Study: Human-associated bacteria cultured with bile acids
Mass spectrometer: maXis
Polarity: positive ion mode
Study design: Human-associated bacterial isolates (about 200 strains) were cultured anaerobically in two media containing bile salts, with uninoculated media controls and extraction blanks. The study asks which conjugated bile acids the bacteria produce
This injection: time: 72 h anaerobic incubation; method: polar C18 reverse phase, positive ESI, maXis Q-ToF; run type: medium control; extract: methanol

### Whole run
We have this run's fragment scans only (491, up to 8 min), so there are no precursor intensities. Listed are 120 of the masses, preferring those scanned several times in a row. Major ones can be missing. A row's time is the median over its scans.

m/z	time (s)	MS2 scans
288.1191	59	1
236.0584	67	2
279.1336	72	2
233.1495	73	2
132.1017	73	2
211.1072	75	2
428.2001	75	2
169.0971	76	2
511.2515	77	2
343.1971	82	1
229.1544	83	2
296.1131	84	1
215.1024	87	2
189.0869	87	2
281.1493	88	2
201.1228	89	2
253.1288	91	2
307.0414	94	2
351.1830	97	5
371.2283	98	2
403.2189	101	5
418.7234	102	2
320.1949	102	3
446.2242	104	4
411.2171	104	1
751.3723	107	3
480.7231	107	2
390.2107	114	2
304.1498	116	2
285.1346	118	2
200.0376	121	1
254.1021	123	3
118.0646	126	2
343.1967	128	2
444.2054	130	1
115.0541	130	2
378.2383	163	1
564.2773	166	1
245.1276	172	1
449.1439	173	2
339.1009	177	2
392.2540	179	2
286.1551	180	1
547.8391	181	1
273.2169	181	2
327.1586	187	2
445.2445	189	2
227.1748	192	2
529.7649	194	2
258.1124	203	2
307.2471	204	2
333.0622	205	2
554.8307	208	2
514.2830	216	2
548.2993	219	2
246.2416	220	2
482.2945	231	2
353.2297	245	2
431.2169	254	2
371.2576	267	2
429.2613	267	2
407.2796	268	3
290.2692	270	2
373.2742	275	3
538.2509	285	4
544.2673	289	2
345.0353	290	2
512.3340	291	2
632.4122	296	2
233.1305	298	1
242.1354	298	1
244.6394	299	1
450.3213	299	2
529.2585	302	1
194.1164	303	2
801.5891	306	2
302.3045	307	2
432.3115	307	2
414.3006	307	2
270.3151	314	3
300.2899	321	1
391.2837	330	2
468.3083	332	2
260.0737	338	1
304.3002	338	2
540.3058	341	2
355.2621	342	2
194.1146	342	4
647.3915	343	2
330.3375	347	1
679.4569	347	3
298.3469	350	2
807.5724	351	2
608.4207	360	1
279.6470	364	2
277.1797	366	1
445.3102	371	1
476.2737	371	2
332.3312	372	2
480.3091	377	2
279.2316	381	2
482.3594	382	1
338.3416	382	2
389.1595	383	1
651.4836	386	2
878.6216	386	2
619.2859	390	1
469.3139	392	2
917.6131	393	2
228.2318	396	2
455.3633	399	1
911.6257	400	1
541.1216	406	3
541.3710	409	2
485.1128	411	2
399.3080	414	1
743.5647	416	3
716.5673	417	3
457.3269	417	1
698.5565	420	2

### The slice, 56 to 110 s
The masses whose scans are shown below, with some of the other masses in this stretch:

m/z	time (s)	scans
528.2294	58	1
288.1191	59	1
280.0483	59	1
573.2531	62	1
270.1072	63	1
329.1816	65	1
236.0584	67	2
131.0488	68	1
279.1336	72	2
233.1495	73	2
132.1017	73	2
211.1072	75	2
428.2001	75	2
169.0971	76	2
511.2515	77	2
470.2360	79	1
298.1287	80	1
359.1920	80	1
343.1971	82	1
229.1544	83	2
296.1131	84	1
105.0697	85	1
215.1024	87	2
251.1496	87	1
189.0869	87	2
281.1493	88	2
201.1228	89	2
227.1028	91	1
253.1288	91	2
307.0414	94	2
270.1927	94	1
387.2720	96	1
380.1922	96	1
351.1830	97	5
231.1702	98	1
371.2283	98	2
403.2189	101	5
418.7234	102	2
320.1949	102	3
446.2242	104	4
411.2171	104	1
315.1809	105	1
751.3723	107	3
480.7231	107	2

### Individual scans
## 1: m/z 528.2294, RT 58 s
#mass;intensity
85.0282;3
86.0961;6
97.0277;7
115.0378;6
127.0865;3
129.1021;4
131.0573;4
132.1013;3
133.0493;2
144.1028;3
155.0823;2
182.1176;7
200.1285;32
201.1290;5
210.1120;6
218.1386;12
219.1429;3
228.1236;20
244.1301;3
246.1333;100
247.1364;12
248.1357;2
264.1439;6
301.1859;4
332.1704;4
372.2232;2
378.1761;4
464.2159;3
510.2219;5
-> The ion is C21H38NO14+.
Annotated peaks:
86.0961 C5H12N+
97.0277 C5H5O2+
115.0378 C5H7O3+
182.1176 C10H16NO2+
200.1285 C10H18NO3+
210.1120 C11H16NO3+
218.1386 C10H20NO4+
228.1236 C11H18NO4+
246.1333 C11H20NO5+
264.1439 C11H22NO6+
332.1704 C15H26NO7+
378.1761 C16H28NO9+

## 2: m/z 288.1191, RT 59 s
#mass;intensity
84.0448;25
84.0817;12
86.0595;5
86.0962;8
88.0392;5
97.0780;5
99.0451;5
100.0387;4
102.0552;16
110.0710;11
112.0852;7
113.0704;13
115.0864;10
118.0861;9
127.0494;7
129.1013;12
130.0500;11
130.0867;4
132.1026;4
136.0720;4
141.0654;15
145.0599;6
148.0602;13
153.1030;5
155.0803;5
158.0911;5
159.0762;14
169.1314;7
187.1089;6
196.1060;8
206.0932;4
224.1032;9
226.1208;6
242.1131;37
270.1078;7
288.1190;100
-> C11H18N3O6+; most likely C11H17N3O6 as [M+H]+. No structure assigned.
Structure candidates for C11H17N3O6 [M+H]+, most likely first:
0.32 2-[(2-oxopiperidin-3-yl)carbamoylamino]pentanedioic acid, O=C(O)CCC(NC(=O)NC1CCCNC1=O)C(=O)O
0.68 something else
Annotated peaks:
84.0448 C4H6NO+
86.0595 C4H8NO+
86.0962 C5H12N+
88.0392 C3H6NO2+
100.0387 C4H6NO2+
102.0552 C4H8NO2+
110.0710 C5H8N3+
113.0704 C5H9N2O+
115.0864 C5H11N2O+
118.0861 C5H12NO2+
127.0494 C5H7N2O2+
129.1013 C6H13N2O+
130.0500 C5H8NO3+
130.0867 C6H12NO2+
132.1026 C6H14NO2+
136.0720 C3H10N3O3+
141.0654 C6H9N2O2+
145.0599 C5H9N2O3+
148.0602 C5H10NO4+
153.1030 C8H13N2O+
159.0762 C6H11N2O3+
206.0932 C10H12N3O2+
224.1032 C10H14N3O3+ (loss of CH2O2 + H2O)
242.1131 C10H16N3O4+ (loss of CH2O2)
270.1078 C11H16N3O5+ (loss of H2O)
288.1190 precursor

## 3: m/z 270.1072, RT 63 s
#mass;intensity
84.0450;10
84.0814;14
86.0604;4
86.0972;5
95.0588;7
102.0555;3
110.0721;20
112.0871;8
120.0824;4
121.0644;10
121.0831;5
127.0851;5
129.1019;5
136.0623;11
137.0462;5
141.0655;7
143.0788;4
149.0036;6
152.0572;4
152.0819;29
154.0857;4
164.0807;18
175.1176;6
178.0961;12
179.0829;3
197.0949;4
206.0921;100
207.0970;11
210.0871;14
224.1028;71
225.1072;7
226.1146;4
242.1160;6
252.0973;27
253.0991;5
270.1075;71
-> The ion is C11H16N3O5+.
Annotated peaks:
84.0450 C4H6NO+
84.0814 C5H10N+
86.0972 C5H12N+
112.0871 C5H10N3+
121.0644 C8H9O+
129.1019 C6H13N2O+
136.0623 C7H8N2O+•
141.0655 C6H9N2O2+
152.0819 C7H10N3O+
164.0807 C8H10N3O+
206.0921 C10H12N3O2+ (loss of CH2O2 + H2O)
210.0871 C9H12N3O3+ (loss of C2H4O2)
224.1028 C10H14N3O3+ (loss of CH2O2)
252.0973 C11H14N3O4+ (loss of H2O)
270.1075 precursor

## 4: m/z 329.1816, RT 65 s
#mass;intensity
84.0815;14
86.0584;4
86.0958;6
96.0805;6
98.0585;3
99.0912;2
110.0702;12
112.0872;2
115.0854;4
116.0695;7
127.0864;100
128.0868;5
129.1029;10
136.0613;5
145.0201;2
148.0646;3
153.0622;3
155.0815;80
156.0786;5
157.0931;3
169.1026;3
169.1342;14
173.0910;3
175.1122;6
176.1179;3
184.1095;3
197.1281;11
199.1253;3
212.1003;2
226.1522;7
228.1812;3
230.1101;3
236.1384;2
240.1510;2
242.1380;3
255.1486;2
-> C14H25N4O5+; most likely C14H24N4O5 as [M+H]+. No structure assigned.
Structure candidates for C14H24N4O5 [M+H]+, most likely first:
0.13 CC(C)C(NC(=O)C1CCCN1C(=O)CN)C(=O)NCC(=O)O (in silico)
0.87 something else
Annotated peaks:
84.0815 C5H10N+
86.0958 C5H12N+
96.0805 C6H10N+
110.0702 C5H8N3+
127.0864 C6H11N2O+
129.1029 C6H13N2O+
155.0815 C7H11N2O2+
169.1342 C9H17N2O+
175.1122 C12H15O+
197.1281 C10H17N2O2+

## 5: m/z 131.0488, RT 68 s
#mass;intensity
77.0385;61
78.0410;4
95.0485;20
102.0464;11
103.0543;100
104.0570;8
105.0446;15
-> The ion is C9H7O+.
Annotated peaks:
77.0385 C6H5+ (loss of C3H2O)
102.0464 C8H6+•
103.0543 C8H7+ (loss of CO)

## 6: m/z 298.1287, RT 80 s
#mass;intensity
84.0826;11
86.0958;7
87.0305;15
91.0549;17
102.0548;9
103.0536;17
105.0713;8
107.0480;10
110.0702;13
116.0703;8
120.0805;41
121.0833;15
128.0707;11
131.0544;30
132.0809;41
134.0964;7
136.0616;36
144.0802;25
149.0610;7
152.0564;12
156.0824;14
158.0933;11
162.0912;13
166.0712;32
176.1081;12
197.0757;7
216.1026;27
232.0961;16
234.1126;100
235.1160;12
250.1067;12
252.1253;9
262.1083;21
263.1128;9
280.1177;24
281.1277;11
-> C14H20NO6+; most likely C14H19NO6 as [M+H]+. No structure assigned.
Structure candidates for C14H19NO6 [M+H]+, most likely first:
0.38 O=C(O)C(Cc1ccccc1)NCC1(O)OCC(O)C1O
0.03 O=CC(O)C(O)C(O)CNC(Cc1ccccc1)C(=O)O (in silico)
0.59 something else
Annotated peaks:
86.0958 C5H12N+
91.0549 C7H7+
102.0548 C4H8NO2+
103.0536 C8H7+
107.0480 C7H7O+
116.0703 C5H10NO2+
120.0805 C8H10N+
128.0707 C6H10NO2+
132.0809 C9H10N+
134.0964 C9H12N+
144.0802 C10H10N+
162.0912 C10H12NO+
166.0712 C5H12NO5+
216.1026 C13H14NO2+
232.0961 C13H14NO3+
234.1126 C13H16NO3+ (loss of CH2O2 + H2O)
250.1067 C13H16NO4+ (loss of CH4O2)
262.1083 C14H16NO4+ (loss of 2 H2O)
280.1177 C14H18NO5+ (loss of H2O)

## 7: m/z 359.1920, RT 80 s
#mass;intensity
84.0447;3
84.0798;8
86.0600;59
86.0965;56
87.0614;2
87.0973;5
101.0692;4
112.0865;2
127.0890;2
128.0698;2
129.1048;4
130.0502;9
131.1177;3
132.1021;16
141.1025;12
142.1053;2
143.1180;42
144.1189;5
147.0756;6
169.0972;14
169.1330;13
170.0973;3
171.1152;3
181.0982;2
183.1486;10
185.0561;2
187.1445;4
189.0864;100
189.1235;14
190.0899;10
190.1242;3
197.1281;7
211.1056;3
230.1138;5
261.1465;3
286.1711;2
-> C15H27N4O6+; most likely C15H26N4O6 as [M+H]+. No structure assigned.
Structure candidates for C15H26N4O6 [M+H]+, most likely first:
0.10 CC(C)CC(NC(=O)CN)C(=O)N1CC(O)CC1C(=O)NCC(=O)O (in silico)
0.04 CCC(C)C(NC(=O)CN)C(=O)N1CC(O)CC1C(=O)NCC(=O)O (in silico)
0.86 something else
Annotated peaks:
84.0798 C5H10N+
86.0600 C4H8NO+
86.0965 C5H12N+
130.0502 C5H8NO3+
132.1021 C6H14NO2+
141.1025 C7H13N2O+
143.1180 C7H15N2O+
147.0756 C5H11N2O3+
169.0972 C8H13N2O2+
169.1330 C9H17N2O+
183.1486 C10H19N2O+
187.1445 C9H19N2O2+
189.0864 C7H13N2O4+
189.1235 C8H17N2O3+
197.1281 C10H17N2O2+
230.1138 C9H16N3O4+

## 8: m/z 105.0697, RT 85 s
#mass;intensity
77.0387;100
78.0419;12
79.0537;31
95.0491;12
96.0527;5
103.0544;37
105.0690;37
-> The ion is C8H9+. Possibly formed in the source.
Annotated peaks:
77.0387 C6H5+ (loss of C2H4)
79.0537 C6H7+ (loss of C2H2)
105.0690 precursor

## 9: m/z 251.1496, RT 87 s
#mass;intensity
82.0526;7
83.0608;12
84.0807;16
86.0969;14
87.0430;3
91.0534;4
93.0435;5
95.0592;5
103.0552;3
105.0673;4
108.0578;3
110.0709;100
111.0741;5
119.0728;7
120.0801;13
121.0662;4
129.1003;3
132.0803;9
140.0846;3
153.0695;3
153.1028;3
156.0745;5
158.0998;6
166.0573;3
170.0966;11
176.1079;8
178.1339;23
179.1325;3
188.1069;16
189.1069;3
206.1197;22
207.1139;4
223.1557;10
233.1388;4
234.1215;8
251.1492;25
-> C12H19N4O2+; most likely C12H18N4O2 as [M+H]+. No structure assigned.
Structure candidates, most likely first:
0.40 Cyclo(histidyl-leucyl), CC(C)CC1NC(=O)C(Cc2cnc[nH]2)NC1=O as [M+H]+
0.07 Histidinyl-Leucine, CC(C)CC(NC(=O)C(N)Cc1c[nH]cn1)C(=O)O as [M+H-H2O]+
0.05 CCC(C)C1NC(=O)C(Cc2cnc[nH]2)NC1=O as [M+H]+ (in silico)
0.48 something else
Annotated peaks:
83.0608 C4H7N2+
84.0807 C5H10N+
86.0969 C5H12N+
110.0709 C5H8N3+
120.0801 C8H10N+
132.0803 C9H10N+
178.1339 C10H16N3+ (loss of C2H3NO2)
223.1557 C11H19N4O+ (loss of CO)
233.1388 C12H17N4O+ (loss of H2O)
251.1492 precursor

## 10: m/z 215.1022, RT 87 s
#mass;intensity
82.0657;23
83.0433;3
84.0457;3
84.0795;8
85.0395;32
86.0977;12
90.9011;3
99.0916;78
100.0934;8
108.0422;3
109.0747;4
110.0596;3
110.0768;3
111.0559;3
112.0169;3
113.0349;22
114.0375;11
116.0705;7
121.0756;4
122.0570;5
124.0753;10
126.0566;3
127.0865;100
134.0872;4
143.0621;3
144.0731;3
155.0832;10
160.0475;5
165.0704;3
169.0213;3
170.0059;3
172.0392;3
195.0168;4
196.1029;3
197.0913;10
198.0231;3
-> C9H15N2O4+; most likely C9H14N2O4 as [M+H]+. No structure assigned.
Structure candidates for C9H14N2O4 [M+H]+, most likely first:
0.16 Cairomycin A, CC(C)C1NC(=O)C(CC(=O)O)NC1=O
0.84 something else
Annotated peaks:
82.0657 C5H8N+
85.0395 C3H5N2O+
99.0916 C5H11N2+
113.0349 C4H5N2O2+
116.0705 C5H10NO2+ (loss of C4H5NO2)
124.0753 C7H10NO+ (loss of C2H5NO3)
127.0865 C6H11N2O+ (loss of C3H4O3)
197.0913 C9H13N2O3+ (loss of H2O)

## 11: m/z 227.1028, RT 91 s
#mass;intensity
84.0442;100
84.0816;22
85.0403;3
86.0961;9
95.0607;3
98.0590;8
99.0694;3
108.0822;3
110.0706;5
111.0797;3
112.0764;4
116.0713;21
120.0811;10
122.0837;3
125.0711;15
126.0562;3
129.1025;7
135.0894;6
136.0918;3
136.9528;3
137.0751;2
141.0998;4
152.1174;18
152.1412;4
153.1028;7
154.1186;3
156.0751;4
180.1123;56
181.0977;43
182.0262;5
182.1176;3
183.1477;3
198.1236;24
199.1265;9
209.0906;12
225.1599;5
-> C10H15N2O4+; most likely C10H14N2O4 as [M+H]+. No structure assigned.
Annotated peaks:
84.0442 C4H6NO+
84.0816 C5H10N+
86.0961 C5H12N+
98.0590 C5H8NO+
112.0764 C6H10NO+
116.0713 C5H10NO2+
120.0811 C8H10N+
125.0711 C6H9N2O+
129.1025 C6H13N2O+ (loss of C4H2O3)
153.1028 C8H13N2O+ (loss of C2H2O3)
181.0977 C9H13N2O2+ (loss of CH2O2)

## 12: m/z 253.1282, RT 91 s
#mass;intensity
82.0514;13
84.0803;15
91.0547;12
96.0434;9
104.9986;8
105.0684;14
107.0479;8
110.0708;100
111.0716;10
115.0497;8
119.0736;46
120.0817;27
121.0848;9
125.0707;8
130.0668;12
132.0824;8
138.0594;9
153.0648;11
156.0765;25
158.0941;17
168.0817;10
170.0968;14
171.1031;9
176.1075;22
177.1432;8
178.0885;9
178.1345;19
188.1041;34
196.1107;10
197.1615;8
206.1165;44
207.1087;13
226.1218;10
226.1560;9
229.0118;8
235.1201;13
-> Best ion formula, uncertain: C11H17N4O3+. This spectrum alone may not be enough to confirm it.
Structure candidates for C11H16N4O3 [M+H]+, most likely first:
0.28 Pro-His, O=C(O)C(Cc1cnc[nH]1)NC(=O)C1CCCN1
0.72 something else
Annotated peaks:
84.0803 C5H10N+
91.0547 C7H7+
96.0434 C5H6NO+
110.0708 C5H8N3+
115.0497 C4H7N2O2+
119.0736 C8H9N+•
125.0707 C6H9N2O+
153.0648 C7H9N2O2+
156.0765 C6H10N3O2+ (loss of C5H7NO)
178.1345 C10H16N3+ (loss of CHNO3)
206.1165 C10H14N4O+•

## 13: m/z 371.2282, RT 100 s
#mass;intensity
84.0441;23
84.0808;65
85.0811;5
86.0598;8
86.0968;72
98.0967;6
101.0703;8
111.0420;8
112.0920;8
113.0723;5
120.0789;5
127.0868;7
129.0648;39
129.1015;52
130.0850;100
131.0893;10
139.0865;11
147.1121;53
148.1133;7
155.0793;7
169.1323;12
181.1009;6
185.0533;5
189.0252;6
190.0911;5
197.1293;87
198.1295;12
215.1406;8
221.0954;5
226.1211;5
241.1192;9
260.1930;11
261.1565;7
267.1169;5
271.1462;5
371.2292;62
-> The ion is C17H31N4O5+. Class: Polypeptides.
Structure candidates, most likely first:
0.21 Pyroglutamylisoleucyllysine, CCC(C)C(NC(=O)C1CCC(=O)N1)C(=O)NC(CCCCN)C(=O)O as [M+H]+
0.07 PyroGlu-Leu-Lys, CC(C)CC(NC(=O)C1CCC(=O)N1)C(=O)NC(CCCCN)C(=O)O as [M+H]+
0.04 glutamylisoleucyllysine, CCC(C)C(NC(=O)C(N)CCC(=O)O)C(=O)NC(CCCCN)C(=O)O as [M+H-H2O]+
0.04 glutamylleucyllysine, CC(C)CC(NC(=O)C(N)CCC(=O)O)C(=O)NC(CCCCN)C(=O)O as [M+H-H2O]+
0.64 something else
Annotated peaks:
84.0441 C4H6NO+
84.0808 C5H10N+
86.0598 C4H8NO+
86.0968 C5H12N+
98.0967 C6H12N+
101.0703 C4H9N2O+
127.0868 C6H11N2O+
129.0648 C5H9N2O2+
129.1015 C6H13N2O+
139.0865 C7H11N2O+
147.1121 C6H15N2O2+
181.1009 C14H13+
189.0252 C4H5N4O5+
241.1192 C11H17N2O4+
371.2292 precursor

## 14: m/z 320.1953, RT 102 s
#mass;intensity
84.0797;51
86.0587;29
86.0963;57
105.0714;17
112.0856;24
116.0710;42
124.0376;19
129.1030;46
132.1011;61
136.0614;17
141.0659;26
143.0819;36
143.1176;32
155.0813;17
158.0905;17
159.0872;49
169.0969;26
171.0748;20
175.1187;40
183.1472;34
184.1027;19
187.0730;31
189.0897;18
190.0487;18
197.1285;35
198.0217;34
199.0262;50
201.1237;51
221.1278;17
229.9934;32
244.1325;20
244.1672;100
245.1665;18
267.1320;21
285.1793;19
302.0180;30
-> Small ions: 155.0813 C7H11N2O2+, 141.0659 C6H9N2O2+, 116.0710 C5H10NO2+, 86.0963 C5H12N+.

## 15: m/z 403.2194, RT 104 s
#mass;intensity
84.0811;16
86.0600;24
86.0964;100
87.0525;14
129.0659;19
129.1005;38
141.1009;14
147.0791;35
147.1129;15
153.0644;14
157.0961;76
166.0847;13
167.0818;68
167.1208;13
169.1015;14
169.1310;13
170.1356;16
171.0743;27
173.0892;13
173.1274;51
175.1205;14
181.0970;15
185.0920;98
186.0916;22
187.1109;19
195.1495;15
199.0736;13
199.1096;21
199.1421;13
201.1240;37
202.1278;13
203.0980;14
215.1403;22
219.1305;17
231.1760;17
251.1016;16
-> Small ions: 169.1015 C13H13+, 147.1129 C6H15N2O2+, 129.0659 C5H9N2O2+, 86.0964 C5H12N+, 86.0600 C4H8NO+, 84.0811 C5H10N+.

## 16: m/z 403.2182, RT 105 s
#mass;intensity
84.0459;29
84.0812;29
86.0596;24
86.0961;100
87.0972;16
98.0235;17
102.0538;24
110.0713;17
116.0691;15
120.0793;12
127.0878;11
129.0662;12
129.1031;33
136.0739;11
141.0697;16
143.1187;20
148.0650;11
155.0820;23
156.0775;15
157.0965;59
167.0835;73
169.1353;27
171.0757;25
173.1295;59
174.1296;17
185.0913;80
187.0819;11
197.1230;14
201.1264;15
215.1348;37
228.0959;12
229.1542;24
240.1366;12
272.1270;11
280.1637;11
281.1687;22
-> Best ion formula, uncertain: C17H31N4O7+.
Annotated peaks:
84.0812 C5H10N+
86.0596 C4H8NO+
86.0961 C5H12N+
98.0235 C4H4NO2+
110.0713 C5H8N3+
129.0662 C5H9N2O2+
129.1031 C6H13N2O+
136.0739 C6H8N4+•
141.0697 C11H9+
155.0820 C7H11N2O2+
157.0965 C7H13N2O2+
171.0757 C7H11N2O3+
185.0913 C8H13N2O3+
187.0819 C6H11N4O3+
201.1264 C14H17O+
229.1542 C11H21N2O3+
240.1366 C14H16N4+•
272.1270 C16H18NO3+

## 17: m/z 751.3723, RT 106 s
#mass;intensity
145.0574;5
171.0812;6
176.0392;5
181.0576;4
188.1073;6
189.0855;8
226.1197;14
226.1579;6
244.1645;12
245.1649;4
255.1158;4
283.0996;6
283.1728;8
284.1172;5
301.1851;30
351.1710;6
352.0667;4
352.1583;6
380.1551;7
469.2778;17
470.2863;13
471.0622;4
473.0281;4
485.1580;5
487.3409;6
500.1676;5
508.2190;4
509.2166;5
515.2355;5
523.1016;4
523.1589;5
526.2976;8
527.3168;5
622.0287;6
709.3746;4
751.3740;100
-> Formula only (level 4): C41H47FN8O5, [M+H]+.
Annotated peaks:
226.1579 C16H20N+
244.1645 C11H22N3O3+
283.0996 C15H12FN4O+
283.1728 C8H23N6O5+
284.1172 C19H14N3+
352.0667 C16H10N5O5+
380.1551 C25H19FN3+
523.1016 C26H14FN7O5+•
523.1589 C27H21N7O5+•
709.3746 C40H48FN7O4+•
751.3740 precursor

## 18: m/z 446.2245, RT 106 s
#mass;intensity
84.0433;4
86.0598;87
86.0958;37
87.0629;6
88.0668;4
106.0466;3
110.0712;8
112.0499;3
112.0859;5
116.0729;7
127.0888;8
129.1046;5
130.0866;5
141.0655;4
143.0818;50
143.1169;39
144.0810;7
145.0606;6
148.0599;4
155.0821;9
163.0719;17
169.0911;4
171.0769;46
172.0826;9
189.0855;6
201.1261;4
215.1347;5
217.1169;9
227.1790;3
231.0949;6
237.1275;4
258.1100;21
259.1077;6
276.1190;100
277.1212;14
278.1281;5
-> C18H32N5O8+; most likely C18H31N5O8 as [M+H]+. No structure assigned.
Structure candidates for C18H31N5O8 [M+H]+, most likely first:
0.07 CC(C)CC(NC(=O)CN)C(=O)N1CC(O)CC1C(=O)NCC(=O)NC(CO)C(=O)O (in silico)
0.04 CCC(C)C(NC(=O)CN)C(=O)N1CC(O)CC1C(=O)NCC(=O)NC(CO)C(=O)O (in silico)
0.89 something else
Annotated peaks:
86.0598 C4H8NO+
86.0958 C5H12N+
110.0712 C5H8N3+
112.0859 C5H10N3+
130.0866 C6H12NO2+
141.0655 C6H9N2O2+
143.0818 C6H11N2O2+
143.1169 C7H15N2O+
144.0810 C10H10N+
145.0606 C5H9N2O3+
155.0821 C7H11N2O2+
163.0719 C5H11N2O4+
171.0769 C7H11N2O3+
258.1100 C12H18O6+•
276.1190 C10H18N3O6+

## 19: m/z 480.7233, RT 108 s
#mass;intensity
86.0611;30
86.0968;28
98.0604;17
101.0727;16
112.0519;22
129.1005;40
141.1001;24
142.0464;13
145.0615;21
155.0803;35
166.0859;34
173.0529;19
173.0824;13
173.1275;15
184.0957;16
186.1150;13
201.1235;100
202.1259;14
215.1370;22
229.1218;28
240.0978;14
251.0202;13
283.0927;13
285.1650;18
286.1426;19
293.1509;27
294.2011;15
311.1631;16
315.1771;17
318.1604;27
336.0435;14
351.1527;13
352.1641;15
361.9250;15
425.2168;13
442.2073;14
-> Small ions: 98.0604 C5H8NO+, 86.0968 C5H12N+.

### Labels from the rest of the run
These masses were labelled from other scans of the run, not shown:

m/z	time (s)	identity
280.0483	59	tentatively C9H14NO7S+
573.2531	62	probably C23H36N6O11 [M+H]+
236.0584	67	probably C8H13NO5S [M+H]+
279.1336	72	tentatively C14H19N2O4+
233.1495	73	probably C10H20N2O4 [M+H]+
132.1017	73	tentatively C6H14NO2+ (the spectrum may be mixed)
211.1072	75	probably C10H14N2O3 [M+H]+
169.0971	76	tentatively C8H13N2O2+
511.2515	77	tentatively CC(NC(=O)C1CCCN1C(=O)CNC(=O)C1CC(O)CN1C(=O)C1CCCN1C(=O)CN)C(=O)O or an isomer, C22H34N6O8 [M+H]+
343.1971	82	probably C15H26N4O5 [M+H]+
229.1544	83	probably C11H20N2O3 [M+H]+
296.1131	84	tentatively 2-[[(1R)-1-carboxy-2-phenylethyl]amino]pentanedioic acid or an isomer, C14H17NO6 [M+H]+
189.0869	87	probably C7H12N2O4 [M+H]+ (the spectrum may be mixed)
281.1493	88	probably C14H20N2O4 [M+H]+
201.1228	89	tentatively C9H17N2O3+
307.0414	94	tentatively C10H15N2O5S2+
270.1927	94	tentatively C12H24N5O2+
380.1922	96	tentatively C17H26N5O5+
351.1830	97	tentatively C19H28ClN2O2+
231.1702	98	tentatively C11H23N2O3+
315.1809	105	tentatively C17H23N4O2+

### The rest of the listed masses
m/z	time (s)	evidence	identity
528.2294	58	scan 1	C21H38NO14+
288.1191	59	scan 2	probably C11H17N3O6 [M+H]+
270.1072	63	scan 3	C11H16N3O5+
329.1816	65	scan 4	probably C14H24N4O5 [M+H]+
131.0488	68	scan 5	C9H7O+
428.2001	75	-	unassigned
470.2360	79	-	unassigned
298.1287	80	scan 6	probably C14H19NO6 [M+H]+
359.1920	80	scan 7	probably C15H26N4O6 [M+H]+
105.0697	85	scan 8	C8H9+
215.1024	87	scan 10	probably C9H14N2O4 [M+H]+
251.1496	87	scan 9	probably C12H18N4O2 [M+H]+
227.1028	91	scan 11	probably C10H14N2O4 [M+H]+
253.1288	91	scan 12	tentatively C11H17N4O3+
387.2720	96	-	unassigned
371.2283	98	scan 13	C17H31N4O5+
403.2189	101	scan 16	tentatively C17H31N4O7+
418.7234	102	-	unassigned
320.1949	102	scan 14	unassigned
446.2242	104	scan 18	probably C18H31N5O8 [M+H]+
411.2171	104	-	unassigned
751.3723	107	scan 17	probably C41H47FN8O5 [M+H]+
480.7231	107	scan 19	unassigned